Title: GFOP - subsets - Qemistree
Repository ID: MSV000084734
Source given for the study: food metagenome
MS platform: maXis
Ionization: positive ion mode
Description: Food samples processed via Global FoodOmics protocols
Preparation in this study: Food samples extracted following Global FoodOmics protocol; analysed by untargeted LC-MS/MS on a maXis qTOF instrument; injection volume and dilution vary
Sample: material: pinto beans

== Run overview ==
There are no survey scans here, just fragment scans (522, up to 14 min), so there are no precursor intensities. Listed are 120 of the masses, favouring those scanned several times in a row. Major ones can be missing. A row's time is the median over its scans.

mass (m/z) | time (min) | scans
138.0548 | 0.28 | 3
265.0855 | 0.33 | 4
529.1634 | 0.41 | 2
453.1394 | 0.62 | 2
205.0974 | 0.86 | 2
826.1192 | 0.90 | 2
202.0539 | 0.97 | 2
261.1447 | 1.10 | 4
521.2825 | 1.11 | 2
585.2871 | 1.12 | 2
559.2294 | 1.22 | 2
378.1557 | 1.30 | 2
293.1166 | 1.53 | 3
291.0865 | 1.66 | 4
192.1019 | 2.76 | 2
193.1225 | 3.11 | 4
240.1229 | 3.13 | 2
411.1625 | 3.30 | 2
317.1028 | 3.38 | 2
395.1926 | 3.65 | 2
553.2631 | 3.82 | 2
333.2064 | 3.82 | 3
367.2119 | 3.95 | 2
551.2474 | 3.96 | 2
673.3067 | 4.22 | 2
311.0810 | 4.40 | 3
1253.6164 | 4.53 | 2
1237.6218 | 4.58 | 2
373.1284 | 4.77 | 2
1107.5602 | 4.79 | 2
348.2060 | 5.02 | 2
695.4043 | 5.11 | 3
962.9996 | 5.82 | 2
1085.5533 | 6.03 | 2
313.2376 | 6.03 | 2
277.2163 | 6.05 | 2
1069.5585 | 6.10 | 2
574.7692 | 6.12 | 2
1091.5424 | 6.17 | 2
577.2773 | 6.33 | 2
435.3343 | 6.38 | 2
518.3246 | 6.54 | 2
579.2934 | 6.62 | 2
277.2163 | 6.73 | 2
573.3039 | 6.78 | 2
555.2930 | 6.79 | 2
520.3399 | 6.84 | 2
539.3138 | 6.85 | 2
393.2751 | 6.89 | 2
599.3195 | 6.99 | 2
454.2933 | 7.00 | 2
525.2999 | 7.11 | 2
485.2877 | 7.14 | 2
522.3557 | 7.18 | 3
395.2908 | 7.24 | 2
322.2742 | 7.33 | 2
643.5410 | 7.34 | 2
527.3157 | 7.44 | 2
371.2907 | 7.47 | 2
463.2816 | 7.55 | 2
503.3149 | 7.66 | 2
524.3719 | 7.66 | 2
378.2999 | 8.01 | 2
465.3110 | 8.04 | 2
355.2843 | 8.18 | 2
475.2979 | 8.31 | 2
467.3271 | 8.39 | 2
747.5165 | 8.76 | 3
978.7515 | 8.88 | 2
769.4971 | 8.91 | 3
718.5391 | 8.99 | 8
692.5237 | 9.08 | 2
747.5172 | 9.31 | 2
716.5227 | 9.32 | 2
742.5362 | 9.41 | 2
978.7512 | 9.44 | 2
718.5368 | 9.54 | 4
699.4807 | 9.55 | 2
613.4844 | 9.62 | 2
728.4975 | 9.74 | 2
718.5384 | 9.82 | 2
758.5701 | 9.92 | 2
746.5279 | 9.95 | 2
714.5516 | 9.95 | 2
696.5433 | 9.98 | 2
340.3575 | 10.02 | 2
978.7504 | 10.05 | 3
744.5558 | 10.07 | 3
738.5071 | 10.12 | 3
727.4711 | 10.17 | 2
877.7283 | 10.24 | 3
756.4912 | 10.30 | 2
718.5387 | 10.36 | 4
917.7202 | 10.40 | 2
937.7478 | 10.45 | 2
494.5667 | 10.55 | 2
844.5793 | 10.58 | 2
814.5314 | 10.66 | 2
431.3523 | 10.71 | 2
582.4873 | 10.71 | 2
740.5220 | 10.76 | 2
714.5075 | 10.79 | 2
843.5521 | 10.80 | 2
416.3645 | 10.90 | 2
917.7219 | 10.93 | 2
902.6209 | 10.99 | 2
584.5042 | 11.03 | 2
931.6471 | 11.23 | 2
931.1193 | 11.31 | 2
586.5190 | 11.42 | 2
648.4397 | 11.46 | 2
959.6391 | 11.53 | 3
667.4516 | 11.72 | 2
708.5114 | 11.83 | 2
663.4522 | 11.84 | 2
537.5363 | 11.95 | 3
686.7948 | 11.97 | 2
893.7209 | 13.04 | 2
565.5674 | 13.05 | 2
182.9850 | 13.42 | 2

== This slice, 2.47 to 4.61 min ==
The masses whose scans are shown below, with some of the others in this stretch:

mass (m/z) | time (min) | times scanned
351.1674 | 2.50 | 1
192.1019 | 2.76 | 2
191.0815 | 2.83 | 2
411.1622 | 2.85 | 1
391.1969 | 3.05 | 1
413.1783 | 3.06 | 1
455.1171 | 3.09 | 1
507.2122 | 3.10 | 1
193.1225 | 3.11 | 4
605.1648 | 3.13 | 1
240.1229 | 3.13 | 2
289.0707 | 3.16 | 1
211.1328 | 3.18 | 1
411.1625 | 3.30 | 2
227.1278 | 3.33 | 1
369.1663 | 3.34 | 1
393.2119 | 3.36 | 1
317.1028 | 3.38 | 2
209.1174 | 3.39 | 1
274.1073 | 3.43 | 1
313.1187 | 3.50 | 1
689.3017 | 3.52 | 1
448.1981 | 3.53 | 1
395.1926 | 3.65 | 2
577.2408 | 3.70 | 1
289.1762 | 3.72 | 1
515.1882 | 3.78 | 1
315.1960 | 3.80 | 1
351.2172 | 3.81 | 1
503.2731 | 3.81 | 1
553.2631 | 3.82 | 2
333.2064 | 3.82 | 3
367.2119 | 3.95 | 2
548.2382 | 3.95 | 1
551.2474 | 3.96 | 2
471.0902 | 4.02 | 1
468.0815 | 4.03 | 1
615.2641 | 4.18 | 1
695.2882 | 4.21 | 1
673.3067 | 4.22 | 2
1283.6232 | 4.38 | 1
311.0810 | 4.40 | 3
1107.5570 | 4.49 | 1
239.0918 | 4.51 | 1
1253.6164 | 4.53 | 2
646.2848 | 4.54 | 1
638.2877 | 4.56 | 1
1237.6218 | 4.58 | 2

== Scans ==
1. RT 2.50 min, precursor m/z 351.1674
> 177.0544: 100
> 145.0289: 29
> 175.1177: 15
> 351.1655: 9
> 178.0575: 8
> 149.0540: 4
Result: Ion C16H23N4O5+, likely [M+H]+ of C16H22N4O5; structure open. Estimated probability 0.99. Likely class: Carboxylic acids and derivatives.
Peaks: 145.0289 = C9H5O2+; 177.0544 = C10H9O3+; 351.1655 = C16H23N4O5+ precursor
Chance of each structure for C16H22N4O5 [M+H]+: COc1cc(C=CC(=O)NC(CCCNC(=N)N)C(=O)O)ccc1O (in silico), p=20%; COc1ccc(C=CC(=O)NC(CCCN=C(N)N)C(=O)O)cc1O, p=6%; something else, p=74%

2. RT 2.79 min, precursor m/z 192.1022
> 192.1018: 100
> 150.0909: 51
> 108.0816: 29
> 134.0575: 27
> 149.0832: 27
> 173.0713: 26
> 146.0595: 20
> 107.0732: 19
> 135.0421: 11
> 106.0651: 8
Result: Composition C11H14NO2+; not identified further. Estimated probability 1.00. Likely class: Pyridines and derivatives.
Peaks: 106.0651 = C7H8N+; 107.0732 = C7H9N+•; 108.0816 = C7H10N+; 146.0595 = C9H8NO+; 149.0832 = C9H11NO+•; 150.0909 = C9H12NO+; 192.1018 = C11H14NO2+ precursor

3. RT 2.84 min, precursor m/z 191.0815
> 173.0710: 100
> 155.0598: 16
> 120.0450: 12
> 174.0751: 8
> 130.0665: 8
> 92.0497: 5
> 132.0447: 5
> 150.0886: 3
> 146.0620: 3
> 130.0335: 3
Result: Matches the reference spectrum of 2-[(1S)-1-hydroxyethyl]-1H-quinazolin-4-one. Formula C10H10N2O2, ion [M+H]+, structure [nH]1c(C(C)O)nc(=O)c2ccccc12. A positional isomer or stereoisomer could give the same spectrum. Belongs to Organoheterocyclic compounds > Diazanaphthalenes.
Peaks: 92.0497 = C6H6N+; 120.0450 = C7H6NO+; 132.0447 = C8H6NO+; 155.0598 = C10H7N2+; 173.0710 = C10H9N2O+

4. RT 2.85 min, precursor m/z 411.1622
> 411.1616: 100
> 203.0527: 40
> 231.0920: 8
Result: Ion C18H28NaO9+, likely [M+Na]+ of C18H28O9; structure open. This scan alone may not settle the call. Estimated probability 0.81.
Peaks: 203.0527 = C6H12NaO6+; 411.1616 = C18H28NaO9+ precursor

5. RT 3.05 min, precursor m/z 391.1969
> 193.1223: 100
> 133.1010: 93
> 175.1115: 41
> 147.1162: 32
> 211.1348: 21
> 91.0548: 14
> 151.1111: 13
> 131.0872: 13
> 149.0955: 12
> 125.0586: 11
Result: Ion C18H31O9+, likely [M+H]+ of C18H30O9; structure open. Estimated probability 0.96.
Peaks: 91.0548 = C7H7+; 133.1010 = C10H13+; 147.1162 = C11H15+; 149.0955 = C10H13O+; 151.1111 = C10H15O+; 175.1115 = C12H15O+; 193.1223 = C12H17O2+

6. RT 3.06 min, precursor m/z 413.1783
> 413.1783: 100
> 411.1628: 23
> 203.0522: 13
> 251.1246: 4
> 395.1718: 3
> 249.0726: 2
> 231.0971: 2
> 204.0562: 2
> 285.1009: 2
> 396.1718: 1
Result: Appears at about the same time as scan 5, and the two masses fit one molecule, C18H30O9, as [M+H]+ there and [M+Na]+ here. The ion is then C18H30NaO9+.

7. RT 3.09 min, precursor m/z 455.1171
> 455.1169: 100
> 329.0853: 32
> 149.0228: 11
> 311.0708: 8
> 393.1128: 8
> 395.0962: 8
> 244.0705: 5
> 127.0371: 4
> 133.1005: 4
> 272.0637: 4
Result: [M+Na]+ of C18H24O12; a weak lead is Licoagroside B, Cc1occc(=O)c1OC1OC(COC(=O)CC(C)(O)CC(=O)O)C(O)C(O)C1O or something close to it. Estimated probability 0.68. Likely class: Saccharolipids.
Peaks: 127.0371 = C4H8NaO3+; 133.1005 = C10H13+; 149.0228 = C8H5O3+; 244.0705 = C12H13NaO4+•; 329.0853 = C12H18NaO9+; 395.0962 = C16H20NaO10+; 455.1169 = C18H24NaO12+ precursor

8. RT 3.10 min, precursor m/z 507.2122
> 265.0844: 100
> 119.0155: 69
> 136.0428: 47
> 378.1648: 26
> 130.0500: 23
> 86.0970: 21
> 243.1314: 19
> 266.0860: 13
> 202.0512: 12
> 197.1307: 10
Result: Ion C20H35N4O9S+, likely [M+H]+ of C20H34N4O9S; structure open. Estimated probability 0.98. Likely class: Carboxylic acids and derivatives.
Peaks: 86.0970 = C5H12N+; 119.0155 = C4H7O2S+; 130.0500 = C5H8NO3+; 136.0428 = C4H10NO2S+; 202.0512 = C6H10N4O2S+•; 378.1648 = C18H24N3O6+
Chance of each structure for C20H34N4O9S [M+H]+: CSCC(NC(=O)CCC(NC(=O)C(CC(C)C)NC(=O)CCC(N)C(=O)O)C(=O)O)C(=O)O (in silico), p=18%; something else, p=82%

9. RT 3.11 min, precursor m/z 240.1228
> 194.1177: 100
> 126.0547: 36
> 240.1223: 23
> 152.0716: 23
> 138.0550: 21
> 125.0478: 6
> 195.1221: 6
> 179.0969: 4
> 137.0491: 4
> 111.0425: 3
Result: Ion formula probably C12H18NO4+. This spectrum alone may not be enough to confirm it. Estimated probability 0.59.
Peaks: 126.0547 = C6H8NO2+; 138.0550 = C7H8NO2+; 152.0716 = C8H10NO2+; 194.1177 = C11H16NO2+; 240.1223 = C12H18NO4+ precursor
Chance of each structure for C12H17NO4 [M+H]+: Cc1c(O)c(=O)ccn1C(CC(C)C)C(=O)O, p=7%; Cc1cc(O)cc(=O)n1C(CC(C)C)C(=O)O, p=6%; something else, p=87%

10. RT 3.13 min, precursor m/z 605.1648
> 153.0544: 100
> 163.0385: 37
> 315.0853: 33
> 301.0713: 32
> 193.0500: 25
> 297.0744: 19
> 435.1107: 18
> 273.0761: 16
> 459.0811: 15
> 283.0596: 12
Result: Ion C32H29O12+, likely [M+H]+ of C32H28O12; structure open. Estimated probability 0.88. Likely class: Flavonoids.
Peaks: 153.0544 = C8H9O3+; 163.0385 = C9H7O3+; 193.0500 = C10H9O4+; 273.0761 = C15H13O5+; 283.0596 = C16H11O5+; 301.0713 = C16H13O6+

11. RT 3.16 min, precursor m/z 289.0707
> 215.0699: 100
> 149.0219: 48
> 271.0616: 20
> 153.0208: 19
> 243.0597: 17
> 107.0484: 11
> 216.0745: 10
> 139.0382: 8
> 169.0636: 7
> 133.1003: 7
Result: Composition C15H13O6+; not identified further. This ion alone may not settle the call. Estimated probability 0.92.
Peaks: 107.0484 = C7H7O+; 139.0382 = C7H7O3+; 215.0699 = C13H11O3+

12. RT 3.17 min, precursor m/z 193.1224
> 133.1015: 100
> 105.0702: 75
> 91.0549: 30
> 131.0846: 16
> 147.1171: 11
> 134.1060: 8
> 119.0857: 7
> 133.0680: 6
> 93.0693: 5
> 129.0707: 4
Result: Composition C12H17O2+; not identified further. Estimated probability 1.00.
Peaks: 91.0549 = C7H7+; 93.0693 = C7H9+; 105.0702 = C8H9+; 119.0857 = C9H11+; 129.0707 = C10H9+; 131.0846 = C10H11+; 133.1015 = C10H13+; 147.1171 = C11H15+
Chance of each structure for C12H16O2 [M+H]+: CC(=O)OC1CC2CC1C1CC=CC21, p=21%; C=C(C)C1C=CC2(C)OC(=O)CC2C1, p=6%; something else, p=73%

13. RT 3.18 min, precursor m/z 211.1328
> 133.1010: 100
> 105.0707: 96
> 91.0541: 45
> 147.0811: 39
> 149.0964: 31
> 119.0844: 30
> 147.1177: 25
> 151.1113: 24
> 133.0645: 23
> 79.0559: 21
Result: Ion C12H19O3+, likely [M+H]+ of C12H18O3; structure open. Estimated probability 0.75.
Peaks: 91.0541 = C7H7+; 105.0707 = C8H9+; 133.0645 = C9H9O+; 133.1010 = C10H13+; 147.0811 = C10H11O+; 147.1177 = C11H15+; 149.0964 = C10H13O+; 151.1113 = C10H15O+
Chance of each structure for C12H18O3 [M+H]+: Jasmonic acid, CCC=CCC1C(=O)CCC1CC(=O)O, p=16%; something else, p=84%

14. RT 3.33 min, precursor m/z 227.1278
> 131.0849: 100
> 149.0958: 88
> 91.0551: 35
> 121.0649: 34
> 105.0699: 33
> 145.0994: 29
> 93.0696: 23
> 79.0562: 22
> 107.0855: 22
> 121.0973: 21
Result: [M+H]+ of C12H18O4; best candidate, uncertain: 12-hydroxyjasmonic acid, O=C(O)CC1CCC(=O)C1CC=CCCO. Estimated probability 0.54. Likely class: Fatty Acyls.
Peaks: 91.0551 = C7H7+; 93.0696 = C7H9+; 105.0699 = C8H9+; 107.0855 = C8H11+; 121.0649 = C8H9O+; 131.0849 = C10H11+; 149.0958 = C10H13O+
Chance of each structure for C12H18O4 [M+H]+: 12-hydroxyjasmonic acid, O=C(O)CC1CCC(=O)C1CC=CCCO, p=54%; 4'-hydroxyjasmonic acid, CC(O)C=CCC1C(=O)CCC1CC(=O)O, p=7%; 8-hydroxyjasmonic acid, CCC=CC(O)C1C(=O)CCC1CC(=O)O, p=3%; something else, p=36%

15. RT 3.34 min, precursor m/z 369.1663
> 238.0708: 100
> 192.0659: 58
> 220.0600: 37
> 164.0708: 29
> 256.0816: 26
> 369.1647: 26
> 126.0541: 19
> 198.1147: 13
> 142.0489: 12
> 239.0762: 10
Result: Ion C17H25N2O7+, likely [M+H]+ of C17H24N2O7; structure open. Estimated probability 0.86. Likely class: Carboxylic acids and derivatives.
Peaks: 126.0541 = C6H8NO2+; 164.0708 = C9H10NO2+; 192.0659 = C10H10NO3+; 198.1147 = C13H14N2+•; 220.0600 = C11H10NO4+; 238.0708 = C11H12NO5+; 256.0816 = C11H14NO6+; 369.1647 = C17H25N2O7+ precursor

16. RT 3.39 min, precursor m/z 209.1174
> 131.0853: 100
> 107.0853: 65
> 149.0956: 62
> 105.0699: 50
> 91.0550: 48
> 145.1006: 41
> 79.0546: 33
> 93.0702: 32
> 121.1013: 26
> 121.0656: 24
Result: Elutes with scan 14, and together they fit one molecule, C12H18O4, as [M+H]+ there and [M+H-H2O]+ here. The ion is then C12H17O3+.
Peaks: 79.0546 = C6H7+; 91.0550 = C7H7+; 93.0702 = C7H9+; 105.0699 = C8H9+; 107.0853 = C8H11+; 121.0656 = C8H9O+; 121.1013 = C9H13+; 131.0853 = C10H11+; 145.1006 = C11H13+; 149.0956 = C10H13O+

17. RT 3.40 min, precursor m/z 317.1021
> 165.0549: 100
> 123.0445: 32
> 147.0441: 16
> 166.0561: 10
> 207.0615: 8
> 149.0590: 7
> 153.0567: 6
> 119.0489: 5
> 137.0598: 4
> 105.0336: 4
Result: Ion C17H17O6+, likely [M+H]+ of C17H16O6; structure open. Estimated probability 0.86.
Peaks: 119.0489 = C8H7O+; 123.0445 = C7H7O2+; 137.0598 = C8H9O2+; 147.0441 = C9H7O2+; 149.0590 = C9H9O2+; 165.0549 = C9H9O3+

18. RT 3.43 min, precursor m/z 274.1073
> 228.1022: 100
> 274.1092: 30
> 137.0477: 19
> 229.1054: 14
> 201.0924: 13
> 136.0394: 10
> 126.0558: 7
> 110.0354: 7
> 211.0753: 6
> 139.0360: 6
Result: Ion C15H16NO4+, likely [M+H]+ of C15H15NO4; structure open. Estimated probability 0.96. Likely class: Carboxylic acids and derivatives.
Peaks: 126.0558 = C6H8NO2+; 136.0394 = C7H6NO2+; 137.0477 = C7H7NO2+•; 211.0753 = C14H11O2+; 228.1022 = C14H14NO2+; 274.1092 = C15H16NO4+ precursor

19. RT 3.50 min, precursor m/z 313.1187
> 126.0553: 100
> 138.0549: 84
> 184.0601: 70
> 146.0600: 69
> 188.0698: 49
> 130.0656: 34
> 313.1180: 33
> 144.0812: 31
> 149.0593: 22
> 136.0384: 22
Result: [M+H]+ of C17H16N2O4; best candidate, uncertain: Calipyridone C, Cc1cc(O)cc(=O)n1C(Cc1c[nH]c2ccccc12)C(=O)O. Estimated probability 0.51.
Peaks: 126.0553 = C6H8NO2+; 130.0656 = C9H8N+; 138.0549 = C7H8NO2+; 144.0812 = C10H10N+; 146.0600 = C9H8NO+; 149.0593 = C9H9O2+; 184.0601 = C8H10NO4+; 188.0698 = C11H10NO2+; 313.1180 = C17H17N2O4+ precursor
Chance of each structure for C17H16N2O4 [M+H]+: Calipyridone C, Cc1cc(O)cc(=O)n1C(Cc1c[nH]c2ccccc12)C(=O)O, p=51%; something else, p=49%

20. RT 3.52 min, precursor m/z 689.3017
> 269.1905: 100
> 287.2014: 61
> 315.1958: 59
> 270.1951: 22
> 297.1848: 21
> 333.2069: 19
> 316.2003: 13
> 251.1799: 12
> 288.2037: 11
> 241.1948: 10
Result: Composition C32H49O16+; not identified further. Estimated probability 0.99.
Peaks: 241.1948 = C18H25+; 251.1799 = C19H23+; 269.1905 = C19H25O+; 287.2014 = C19H27O2+; 297.1848 = C20H25O2+; 315.1958 = C20H27O3+; 333.2069 = C20H29O4+

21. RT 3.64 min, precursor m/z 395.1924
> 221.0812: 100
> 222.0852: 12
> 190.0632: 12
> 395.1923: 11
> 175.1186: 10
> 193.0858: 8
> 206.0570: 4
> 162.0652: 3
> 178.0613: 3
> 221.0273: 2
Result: Ion C18H27N4O6+, likely [M+H]+ of C18H26N4O6; structure open. Estimated probability 0.97.
Peaks: 175.1186 = C6H15N4O2+; 190.0632 = C11H10O3+•; 193.0858 = C11H13O3+; 206.0570 = C9H8N3O3+; 221.0812 = C12H13O4+; 395.1923 = C18H27N4O6+ precursor
Chance of each structure for C18H26N4O6 [M+H]+: COc1cc(C=CC(=O)NC(CCCN=C(N)N)C(=O)O)cc(OC)c1OC (in silico), p=14%; something else, p=86%

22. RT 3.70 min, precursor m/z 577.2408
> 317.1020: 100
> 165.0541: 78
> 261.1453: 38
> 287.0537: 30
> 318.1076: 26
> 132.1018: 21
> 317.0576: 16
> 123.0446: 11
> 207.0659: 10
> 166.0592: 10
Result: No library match. No formula scored well. Small ions: 132.1018 C6H14NO2+, 123.0446 C7H7O2+.

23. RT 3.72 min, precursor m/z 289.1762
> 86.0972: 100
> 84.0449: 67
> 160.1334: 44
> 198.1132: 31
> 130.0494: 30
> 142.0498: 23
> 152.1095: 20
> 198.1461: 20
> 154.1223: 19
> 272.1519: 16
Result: Ion C13H25N2O5+, likely [M+H]+ of C13H24N2O5; structure open. Estimated probability 0.95. Likely class: Carboxylic acids and derivatives.
Peaks: 84.0449 = C4H6NO+; 86.0972 = C5H12N+; 130.0494 = C5H8NO3+; 142.0498 = C6H8NO3+; 154.1223 = C9H16NO+; 160.1334 = C8H18NO2+; 198.1132 = C10H16NO3+
Chance of each structure for C13H24N2O5 [M+H]+: CCOC(=O)C(CC(C)C)NC(=O)CCC(N)C(=O)O (in silico), p=18%; something else, p=82%

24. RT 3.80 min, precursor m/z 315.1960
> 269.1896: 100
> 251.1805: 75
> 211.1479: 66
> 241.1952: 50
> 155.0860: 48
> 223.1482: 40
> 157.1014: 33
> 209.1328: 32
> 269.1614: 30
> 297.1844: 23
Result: Composition C20H27O3+; not identified further. Estimated probability 1.00. Likely class: Prenol lipids.
Peaks: 155.0860 = C12H11+; 157.1014 = C12H13+; 209.1328 = C16H17+; 211.1479 = C16H19+; 223.1482 = C17H19+; 241.1952 = C18H25+; 251.1805 = C19H23+; 269.1896 = C19H25O+; 297.1844 = C20H25O2+

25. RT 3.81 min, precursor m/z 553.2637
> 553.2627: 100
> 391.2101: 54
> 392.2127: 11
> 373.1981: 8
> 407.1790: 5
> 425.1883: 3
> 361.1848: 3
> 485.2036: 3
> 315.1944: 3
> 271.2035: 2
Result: Ion C26H42NaO11+, likely [M+Na]+ of C26H42O11; structure open. Estimated probability 0.91.
Peaks: 271.2035 = C17H28NaO+; 315.1944 = C18H28NaO3+; 373.1981 = C20H30NaO5+; 391.2101 = C20H32NaO6+; 553.2627 = C26H42NaO11+ precursor

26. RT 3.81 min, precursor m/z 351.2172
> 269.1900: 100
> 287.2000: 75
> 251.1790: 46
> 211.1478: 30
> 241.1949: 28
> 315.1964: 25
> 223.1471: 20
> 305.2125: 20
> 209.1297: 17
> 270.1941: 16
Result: Ion C20H31O5+, likely [M+H]+ of C20H30O5; structure open. Estimated probability 0.89.
Peaks: 241.1949 = C18H25+; 251.1790 = C19H23+; 269.1900 = C19H25O+; 287.2000 = C19H27O2+; 315.1964 = C20H27O3+

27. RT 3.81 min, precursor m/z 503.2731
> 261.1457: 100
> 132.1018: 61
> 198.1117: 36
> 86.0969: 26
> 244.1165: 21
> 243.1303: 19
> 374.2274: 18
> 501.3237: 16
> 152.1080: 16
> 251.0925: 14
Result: Ion C22H39N4O9+, likely [M+H]+ of C22H38N4O9; structure open. Estimated probability 0.97. Likely class: Carboxylic acids and derivatives.
Peaks: 86.0969 = C5H12N+; 132.1018 = C6H14NO2+; 152.1080 = C9H14NO+; 198.1117 = C10H16NO3+; 243.1303 = C6H19N4O6+; 244.1165 = C9H16N4O4+•; 374.2274 = C17H32N3O6+
Chance of each structure for C22H38N4O9 [M+H]+: CC(C)CC(NC(=O)CCC(NC(=O)C(CC(C)C)NC(=O)CCC(N)C(=O)O)C(=O)O)C(=O)O (in silico), p=12%; something else, p=88%

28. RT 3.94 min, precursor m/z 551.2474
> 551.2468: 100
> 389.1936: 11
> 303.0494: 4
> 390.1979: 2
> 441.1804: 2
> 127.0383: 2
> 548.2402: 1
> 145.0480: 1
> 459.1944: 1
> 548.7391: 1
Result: Ion C26H40NaO11+, likely [M+Na]+ of C26H40O11; structure open. Estimated probability 0.82.
Peaks: 127.0383 = C6H7O3+; 145.0480 = C4H10NaO4+; 303.0494 = C15H11O7+; 389.1936 = C20H30NaO6+; 551.2468 = C26H40NaO11+ precursor

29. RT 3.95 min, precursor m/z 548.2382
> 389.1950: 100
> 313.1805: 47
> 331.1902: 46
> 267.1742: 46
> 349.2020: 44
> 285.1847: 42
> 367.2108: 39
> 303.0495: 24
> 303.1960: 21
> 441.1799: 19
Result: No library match. No formula scored well.

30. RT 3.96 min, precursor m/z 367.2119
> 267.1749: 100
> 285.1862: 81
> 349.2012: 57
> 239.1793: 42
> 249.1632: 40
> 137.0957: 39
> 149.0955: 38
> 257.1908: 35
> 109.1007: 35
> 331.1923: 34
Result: Ion C20H31O6+, likely [M+H]+ of C20H30O6; structure open. Estimated probability 0.93.
Peaks: 109.1007 = C8H13+; 137.0957 = C9H13O+; 149.0955 = C10H13O+; 239.1793 = C18H23+; 249.1632 = C19H21+; 257.1908 = C18H25O+; 267.1749 = C19H23O+; 349.2012 = C20H29O5+

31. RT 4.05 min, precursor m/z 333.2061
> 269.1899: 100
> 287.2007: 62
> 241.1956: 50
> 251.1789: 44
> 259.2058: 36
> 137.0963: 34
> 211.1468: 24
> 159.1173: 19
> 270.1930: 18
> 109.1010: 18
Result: This mass peaks at the same time as that of scan 26, and together they fit one molecule, C20H30O5, as [M+H]+ there and [M+H-H2O]+ here. So this ion is probably C20H29O4+.
Peaks: 109.1010 = C8H13+; 137.0963 = C9H13O+; 159.1173 = C12H15+; 241.1956 = C18H25+; 251.1789 = C19H23+; 259.2058 = C18H27O+; 269.1899 = C19H25O+; 287.2007 = C19H27O2+

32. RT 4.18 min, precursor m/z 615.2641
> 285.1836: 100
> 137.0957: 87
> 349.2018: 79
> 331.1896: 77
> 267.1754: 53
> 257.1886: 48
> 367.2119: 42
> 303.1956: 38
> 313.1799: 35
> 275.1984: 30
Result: Ion C29H43O14+, likely [M+H]+ of C29H42O14; structure open. Estimated probability 0.79.
Peaks: 137.0957 = C9H13O+; 267.1754 = C19H23O+; 303.1956 = C19H27O3+; 313.1799 = C20H25O3+; 331.1896 = C20H27O4+; 349.2018 = C20H29O5+; 367.2119 = C20H31O6+

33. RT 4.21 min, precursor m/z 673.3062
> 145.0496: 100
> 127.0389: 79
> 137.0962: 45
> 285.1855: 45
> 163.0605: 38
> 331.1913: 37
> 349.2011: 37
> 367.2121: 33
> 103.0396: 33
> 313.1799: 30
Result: Ion C32H49O15+, likely [M+H]+ of C32H48O15; structure open. Estimated probability 0.81.
Peaks: 103.0396 = C4H7O3+; 127.0389 = C6H7O3+; 137.0962 = C9H13O+; 145.0496 = C6H9O4+; 163.0605 = C6H11O5+; 285.1855 = C19H25O2+; 313.1799 = C20H25O3+; 331.1913 = C20H27O4+; 349.2011 = C20H29O5+; 367.2121 = C20H31O6+

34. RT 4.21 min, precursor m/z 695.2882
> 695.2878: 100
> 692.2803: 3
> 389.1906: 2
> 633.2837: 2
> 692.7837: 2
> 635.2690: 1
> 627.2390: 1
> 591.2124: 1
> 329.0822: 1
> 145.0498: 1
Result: Appears at about the same time as scan 33, and together they fit one molecule, C32H48O15, as [M+H]+ there and [M+Na]+ here. The ion is then C32H48NaO15+.

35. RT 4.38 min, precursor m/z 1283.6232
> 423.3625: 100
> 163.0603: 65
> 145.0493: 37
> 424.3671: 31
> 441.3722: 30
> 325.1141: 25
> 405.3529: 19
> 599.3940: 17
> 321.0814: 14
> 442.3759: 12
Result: Composition C60H99O29+; not identified further. Estimated probability 0.99. Likely class: Prenol lipids.
Peaks: 145.0493 = C6H9O4+; 163.0603 = C6H11O5+; 321.0814 = C12H17O10+; 325.1141 = C12H21O10+; 405.3529 = C30H45+; 423.3625 = C30H47O+; 441.3722 = C30H49O2+

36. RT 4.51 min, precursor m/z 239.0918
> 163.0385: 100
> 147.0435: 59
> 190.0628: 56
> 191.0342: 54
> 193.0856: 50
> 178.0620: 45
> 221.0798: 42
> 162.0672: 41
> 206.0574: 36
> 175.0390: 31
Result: Neutral formula C12H14O5 ([M+H]+); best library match 3,4,5-Trimethoxycinnamic acid, SMILES COc1cc(C=CC(=O)O)cc(OC)c1OC. No standard was run, so an isomer is possible. Class: Phenylpropanoids and polyketides / Cinnamic acids and derivatives.
Peaks: 147.0435 = C9H7O2+ coumaroyl acylium; 162.0672 = C10H10O2+•; 163.0385 = C9H7O3+ caffeoyl acylium; 175.0390 = C10H7O3+; 178.0620 = C10H10O3+•; 190.0628 = C11H10O3+•; 191.0342 = C10H7O4+; 193.0856 = C11H13O3+; 206.0574 = C11H10O4+•

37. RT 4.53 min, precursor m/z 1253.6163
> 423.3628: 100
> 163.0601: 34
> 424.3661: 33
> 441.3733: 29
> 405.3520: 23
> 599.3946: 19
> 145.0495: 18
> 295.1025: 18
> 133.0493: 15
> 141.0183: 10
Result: [M+H]+ of C59H96O28; a weak lead is CC1(C)CC(OC2OCC(O)C(O)C2OC2OC(CO)C(O)C(O)C2O)C2(C)CCC3(C)C(=CCC4C5(C)CCC(OC6OC(C(=O)O)C(O)C(O)C6OC6OC(CO)C(O)C(O)C6OC6OC(CO)C(O)C(O)C6O)C(C)(CO)C5CCC43C)C2C1 or something close to it. Estimated probability 0.51.
Peaks: 133.0493 = C5H9O4+; 141.0183 = C6H5O4+; 145.0495 = C6H9O4+; 163.0601 = C6H11O5+; 295.1025 = C11H19O9+; 405.3520 = C30H45+; 423.3628 = C30H47O+; 441.3733 = C30H49O2+

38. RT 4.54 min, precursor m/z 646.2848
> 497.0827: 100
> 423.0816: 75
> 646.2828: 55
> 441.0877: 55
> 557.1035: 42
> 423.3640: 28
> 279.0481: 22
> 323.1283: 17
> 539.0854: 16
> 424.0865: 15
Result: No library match. No formula scored well.

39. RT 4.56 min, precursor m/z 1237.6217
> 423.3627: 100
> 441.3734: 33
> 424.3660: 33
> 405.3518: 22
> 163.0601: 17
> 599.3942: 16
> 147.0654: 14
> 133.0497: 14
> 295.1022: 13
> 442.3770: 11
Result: Ion C59H97O27+, likely [M+H]+ of C59H96O27; structure open. Estimated probability 0.96.
Peaks: 133.0497 = C5H9O4+; 147.0654 = C6H11O4+; 163.0601 = C6H11O5+; 295.1022 = C11H19O9+; 405.3518 = C30H45+; 423.3627 = C30H47O+; 441.3734 = C30H49O2+
Chance of each structure for C59H96O27 [M+H]+: CC1OC(OC2C(OC3C(C(=O)O)OC(OC4CCC5(C)C(CCC6(C)C5CCC57OCC8(CCC(C)(C)CC85)C(O)CC67C)C4(C)C)C(OC4OC(CO)C(OC5OC(CO)C(O)C5O)C(O)C4O)C3O)OC(CO)C(O)C2O)C(O)C(O)C1O, p=7%; CC1OC(OC2C(OC3C(O)C(C(=O)O)OC(OC4CCC5(C)C(CCC6(C)C5CCC57OCC8(CCC(C)(C)CC85)C(O)CC67C)C4(C)C)C3OC3OC(CO)C(OC4OCC(O)C(O)C4O)C(O)C3O)OC(CO)C(O)C2O)C(O)C(O)C1O, p=6%; CC1OC(OC2C(OC3C(OC4CCC5(C)C(CCC6(C)C5CC=C5C7CC(C)(C)CC(OC8OCC(O)C(O)C8OC8OC(CO)C(O)C(O)C8O)C7(C)CCC56C)C4(C)CO)OC(C(=O)O)C(O)C3O)OC(CO)C(O)C2O)C(O)C(O)C1O, p=4%; something else, p=83%

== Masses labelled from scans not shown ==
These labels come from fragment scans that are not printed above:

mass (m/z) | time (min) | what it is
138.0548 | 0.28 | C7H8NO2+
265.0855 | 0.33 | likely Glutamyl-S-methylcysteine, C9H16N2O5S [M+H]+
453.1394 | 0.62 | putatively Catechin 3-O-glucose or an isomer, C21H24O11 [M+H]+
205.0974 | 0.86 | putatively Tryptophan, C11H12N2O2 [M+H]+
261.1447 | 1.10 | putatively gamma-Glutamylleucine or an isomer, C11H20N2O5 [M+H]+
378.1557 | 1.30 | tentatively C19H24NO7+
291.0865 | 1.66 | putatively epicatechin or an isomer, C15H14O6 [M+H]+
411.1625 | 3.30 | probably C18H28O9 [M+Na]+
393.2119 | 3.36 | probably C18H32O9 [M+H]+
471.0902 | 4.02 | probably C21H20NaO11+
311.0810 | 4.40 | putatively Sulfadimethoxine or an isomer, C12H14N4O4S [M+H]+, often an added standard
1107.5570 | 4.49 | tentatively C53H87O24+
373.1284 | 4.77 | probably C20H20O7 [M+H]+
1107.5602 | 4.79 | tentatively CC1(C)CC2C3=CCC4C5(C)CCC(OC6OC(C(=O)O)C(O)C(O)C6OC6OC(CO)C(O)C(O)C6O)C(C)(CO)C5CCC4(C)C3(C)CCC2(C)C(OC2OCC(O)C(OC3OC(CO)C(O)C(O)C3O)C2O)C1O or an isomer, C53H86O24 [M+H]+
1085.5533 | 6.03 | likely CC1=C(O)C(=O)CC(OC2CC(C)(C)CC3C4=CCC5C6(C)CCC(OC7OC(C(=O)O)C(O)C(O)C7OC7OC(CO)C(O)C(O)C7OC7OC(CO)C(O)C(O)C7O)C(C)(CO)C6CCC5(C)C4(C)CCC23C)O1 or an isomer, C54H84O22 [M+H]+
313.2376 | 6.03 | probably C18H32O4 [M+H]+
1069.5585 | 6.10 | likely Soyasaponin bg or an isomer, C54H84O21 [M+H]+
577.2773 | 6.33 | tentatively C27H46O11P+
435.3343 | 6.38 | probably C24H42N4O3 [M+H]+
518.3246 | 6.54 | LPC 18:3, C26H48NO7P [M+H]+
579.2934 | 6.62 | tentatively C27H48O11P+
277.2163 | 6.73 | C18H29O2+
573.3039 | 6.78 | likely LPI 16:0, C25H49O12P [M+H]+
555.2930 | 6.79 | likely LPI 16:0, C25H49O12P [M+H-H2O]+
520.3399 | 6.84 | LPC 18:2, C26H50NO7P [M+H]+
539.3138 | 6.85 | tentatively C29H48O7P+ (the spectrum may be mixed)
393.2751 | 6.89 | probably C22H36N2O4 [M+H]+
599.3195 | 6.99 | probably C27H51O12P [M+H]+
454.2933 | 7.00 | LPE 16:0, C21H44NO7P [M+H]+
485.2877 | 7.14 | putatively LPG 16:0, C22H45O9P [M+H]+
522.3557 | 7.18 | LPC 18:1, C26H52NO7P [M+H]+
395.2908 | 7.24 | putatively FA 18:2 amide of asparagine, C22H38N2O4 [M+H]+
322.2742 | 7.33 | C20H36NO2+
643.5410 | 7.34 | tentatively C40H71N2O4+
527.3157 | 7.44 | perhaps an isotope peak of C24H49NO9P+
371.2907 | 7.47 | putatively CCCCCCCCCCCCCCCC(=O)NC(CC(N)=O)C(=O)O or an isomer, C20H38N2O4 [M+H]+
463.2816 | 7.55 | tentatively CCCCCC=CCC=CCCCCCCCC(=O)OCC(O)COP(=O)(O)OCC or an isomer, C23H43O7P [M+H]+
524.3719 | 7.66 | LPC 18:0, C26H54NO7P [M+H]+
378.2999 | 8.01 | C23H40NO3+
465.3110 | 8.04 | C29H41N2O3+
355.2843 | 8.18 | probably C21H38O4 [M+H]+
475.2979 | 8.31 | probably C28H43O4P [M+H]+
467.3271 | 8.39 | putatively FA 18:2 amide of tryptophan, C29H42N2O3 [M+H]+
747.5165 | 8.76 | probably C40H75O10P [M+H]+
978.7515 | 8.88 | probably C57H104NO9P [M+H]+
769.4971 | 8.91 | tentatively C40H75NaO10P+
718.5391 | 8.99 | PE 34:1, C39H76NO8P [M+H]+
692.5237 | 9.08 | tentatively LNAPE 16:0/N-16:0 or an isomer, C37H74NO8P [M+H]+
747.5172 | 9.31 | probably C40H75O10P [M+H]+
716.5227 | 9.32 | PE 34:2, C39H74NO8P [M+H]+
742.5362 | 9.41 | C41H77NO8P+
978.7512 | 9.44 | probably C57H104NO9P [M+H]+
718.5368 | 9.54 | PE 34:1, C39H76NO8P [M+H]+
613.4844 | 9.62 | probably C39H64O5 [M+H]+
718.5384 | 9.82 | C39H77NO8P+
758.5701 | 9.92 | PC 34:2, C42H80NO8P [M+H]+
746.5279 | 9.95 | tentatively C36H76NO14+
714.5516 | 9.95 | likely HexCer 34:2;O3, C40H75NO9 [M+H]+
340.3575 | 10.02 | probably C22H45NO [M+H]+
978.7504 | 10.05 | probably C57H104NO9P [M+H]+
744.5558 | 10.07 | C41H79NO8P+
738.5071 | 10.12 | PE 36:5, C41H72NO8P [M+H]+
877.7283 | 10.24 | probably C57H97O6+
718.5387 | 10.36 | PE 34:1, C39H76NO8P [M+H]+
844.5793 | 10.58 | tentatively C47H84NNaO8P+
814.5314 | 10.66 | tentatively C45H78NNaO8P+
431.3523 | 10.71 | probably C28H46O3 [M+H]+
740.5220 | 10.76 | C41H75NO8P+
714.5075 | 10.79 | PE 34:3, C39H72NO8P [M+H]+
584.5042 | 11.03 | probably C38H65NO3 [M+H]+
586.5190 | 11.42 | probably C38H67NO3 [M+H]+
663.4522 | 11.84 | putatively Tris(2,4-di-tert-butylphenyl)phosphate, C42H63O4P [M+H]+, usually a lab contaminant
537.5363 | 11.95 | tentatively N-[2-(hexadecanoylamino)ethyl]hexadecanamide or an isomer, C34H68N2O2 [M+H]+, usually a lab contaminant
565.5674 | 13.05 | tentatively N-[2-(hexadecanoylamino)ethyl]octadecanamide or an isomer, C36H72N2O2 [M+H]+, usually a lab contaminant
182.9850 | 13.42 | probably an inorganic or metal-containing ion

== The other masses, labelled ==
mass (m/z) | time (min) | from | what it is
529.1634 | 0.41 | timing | probably [2M+H]+ of the molecule that gives 265.0855 (likely Glutamyl-S-methylcysteine)
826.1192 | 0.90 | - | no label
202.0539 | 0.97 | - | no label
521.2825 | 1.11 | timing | probably [2M+H]+ of the molecule that gives 261.1447 (putatively gamma-Glutamylleucine or an isomer)
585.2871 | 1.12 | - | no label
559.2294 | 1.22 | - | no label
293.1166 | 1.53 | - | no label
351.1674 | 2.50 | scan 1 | probably C16H22N4O5 [M+H]+
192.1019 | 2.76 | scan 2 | C11H14NO2+
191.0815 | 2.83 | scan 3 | putatively 2-[(1S)-1-hydroxyethyl]-1H-quinazolin-4-one, C10H10N2O2 [M+H]+
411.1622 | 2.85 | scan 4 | probably C18H28O9 [M+Na]+
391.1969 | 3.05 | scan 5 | probably C18H30O9 [M+H]+
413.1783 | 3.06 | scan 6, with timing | probably [M+Na]+ of the molecule that gives 391.1969 (C18H30O9)
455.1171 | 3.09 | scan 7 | tentatively Licoagroside B or an isomer, C18H24O12 [M+Na]+
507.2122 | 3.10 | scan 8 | probably C20H34N4O9S [M+H]+
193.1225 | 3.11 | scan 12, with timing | probably [M+H-H2O]+ of the molecule that gives 211.1328 (C12H18O3)
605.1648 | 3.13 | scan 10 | probably C32H28O12 [M+H]+
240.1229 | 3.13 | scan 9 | tentatively C12H18NO4+
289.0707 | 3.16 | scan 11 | probably C15H13O6+
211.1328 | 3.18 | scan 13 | probably C12H18O3 [M+H]+
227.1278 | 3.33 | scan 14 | tentatively 12-hydroxyjasmonic acid, C12H18O4 [M+H]+
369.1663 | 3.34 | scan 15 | probably C17H24N2O7 [M+H]+
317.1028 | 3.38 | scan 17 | probably C17H16O6 [M+H]+
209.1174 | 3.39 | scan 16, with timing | probably [M+H-H2O]+ of the molecule that gives 227.1278 (tentatively 12-hydroxyjasmonic acid)
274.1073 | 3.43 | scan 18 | probably C15H15NO4 [M+H]+
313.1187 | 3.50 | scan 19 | tentatively Calipyridone C, C17H16N2O4 [M+H]+
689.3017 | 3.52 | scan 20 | C32H49O16+
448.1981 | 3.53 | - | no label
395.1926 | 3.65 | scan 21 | probably C18H26N4O6 [M+H]+
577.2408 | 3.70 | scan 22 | no label
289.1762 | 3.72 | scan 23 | probably C13H24N2O5 [M+H]+
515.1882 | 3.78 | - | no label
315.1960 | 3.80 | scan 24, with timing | probably [M+H-2H2O]+ of the molecule that gives 351.2172 (C20H30O5)
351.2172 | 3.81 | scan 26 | probably C20H30O5 [M+H]+
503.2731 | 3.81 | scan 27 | probably C22H38N4O9 [M+H]+
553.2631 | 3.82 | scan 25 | probably C26H42O11 [M+Na]+
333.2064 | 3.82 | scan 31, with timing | probably [M+H-H2O]+ of the molecule that gives 351.2172 (C20H30O5)
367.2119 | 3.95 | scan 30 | probably C20H30O6 [M+H]+
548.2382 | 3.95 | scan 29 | no label
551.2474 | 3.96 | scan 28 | probably C26H40O11 [M+Na]+
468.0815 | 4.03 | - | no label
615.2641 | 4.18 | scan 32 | probably C29H42O14 [M+H]+
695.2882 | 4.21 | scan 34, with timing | probably [M+Na]+ of the molecule that gives 673.3067 (C32H48O15)
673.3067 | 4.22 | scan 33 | probably C32H48O15 [M+H]+
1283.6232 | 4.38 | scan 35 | C60H99O29+
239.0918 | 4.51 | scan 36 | putatively 3,4,5-Trimethoxycinnamic acid, C12H14O5 [M+H]+
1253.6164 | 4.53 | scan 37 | tentatively CC1(C)CC(OC2OCC(O)C(O)C2OC2OC(CO)C(O)C(O)C2O)C2(C)CCC3(C)C(=CCC4C5(C)CCC(OC6OC(C(=O)O)C(O)C(O)C6OC6OC(CO)C(O)C(O)C6OC6OC(CO)C(O)C(O)C6O)C(C)(CO)C5CCC43C)C2C1 or an isomer, C59H96O28 [M+H]+
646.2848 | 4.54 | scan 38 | no label
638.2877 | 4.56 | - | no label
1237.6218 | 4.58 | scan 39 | probably C59H96O27 [M+H]+
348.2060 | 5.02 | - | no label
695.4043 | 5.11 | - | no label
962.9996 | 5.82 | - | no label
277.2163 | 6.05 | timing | probably [M+H-2H2O]+ of the molecule that gives 313.2376 (C18H32O4)
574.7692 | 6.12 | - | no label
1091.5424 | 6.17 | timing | probably [M+Na]+ of the molecule that gives 1069.5585 (likely Soyasaponin bg or an isomer)
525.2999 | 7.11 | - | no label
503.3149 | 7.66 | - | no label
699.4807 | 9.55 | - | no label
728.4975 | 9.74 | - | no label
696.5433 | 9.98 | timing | probably [M+H-H2O]+ of the molecule that gives 714.5516 (likely HexCer 34:2;O3)
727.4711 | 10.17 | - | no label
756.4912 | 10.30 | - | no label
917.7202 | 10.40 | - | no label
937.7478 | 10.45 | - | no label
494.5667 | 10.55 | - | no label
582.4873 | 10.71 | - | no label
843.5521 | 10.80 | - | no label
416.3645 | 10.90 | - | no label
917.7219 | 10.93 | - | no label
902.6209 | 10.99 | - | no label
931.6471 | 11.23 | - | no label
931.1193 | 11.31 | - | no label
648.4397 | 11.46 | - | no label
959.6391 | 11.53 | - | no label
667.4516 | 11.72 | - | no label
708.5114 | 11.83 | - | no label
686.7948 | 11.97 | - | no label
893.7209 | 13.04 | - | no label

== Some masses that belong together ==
- At 0.33 min, 2 masses probably come from one molecule, likely Glutamyl-S-methylcysteine (C9H16N2O5S): 265.0855 [M+H]+ and 529.1634 [2M+H]+.
- At 1.10 min, 2 masses probably come from one molecule, putatively gamma-Glutamylleucine or an isomer (C11H20N2O5): 261.1447 [M+H]+ and 521.2825 [2M+H]+.
- At 3.05 min, 2 masses probably come from one molecule, C18H30O9: 391.1969 [M+H]+ and 413.1783 [M+Na]+.
- At 3.18 min, 2 masses probably come from one molecule, C12H18O3: 211.1328 [M+H]+ and 193.1225 [M+H-H2O]+.
- At 3.33 min, 2 masses probably come from one molecule, tentatively 12-hydroxyjasmonic acid (C12H18O4): 227.1278 [M+H]+ and 209.1174 [M+H-H2O]+.
- At 3.81 min, 3 masses probably come from one molecule, C20H30O5: 351.2172 [M+H]+, 333.2064 [M+H-H2O]+ and 315.1960 [M+H-2H2O]+.
- At 4.22 min, 2 masses probably come from one molecule, C32H48O15: 673.3067 [M+H]+ and 695.2882 [M+Na]+.
- At 6.03 min, 2 masses probably come from one molecule, C18H32O4: 313.2376 [M+H]+ and 277.2163 [M+H-2H2O]+.
- At 6.10 min, 2 masses probably come from one molecule, likely Soyasaponin bg or an isomer (C54H84O21): 1069.5585 [M+H]+ and 1091.5424 [M+Na]+.
- At 9.95 min, 2 masses probably come from one molecule, likely HexCer 34:2;O3 (C40H75NO9): 714.5516 [M+H]+ and 696.5433 [M+H-H2O]+.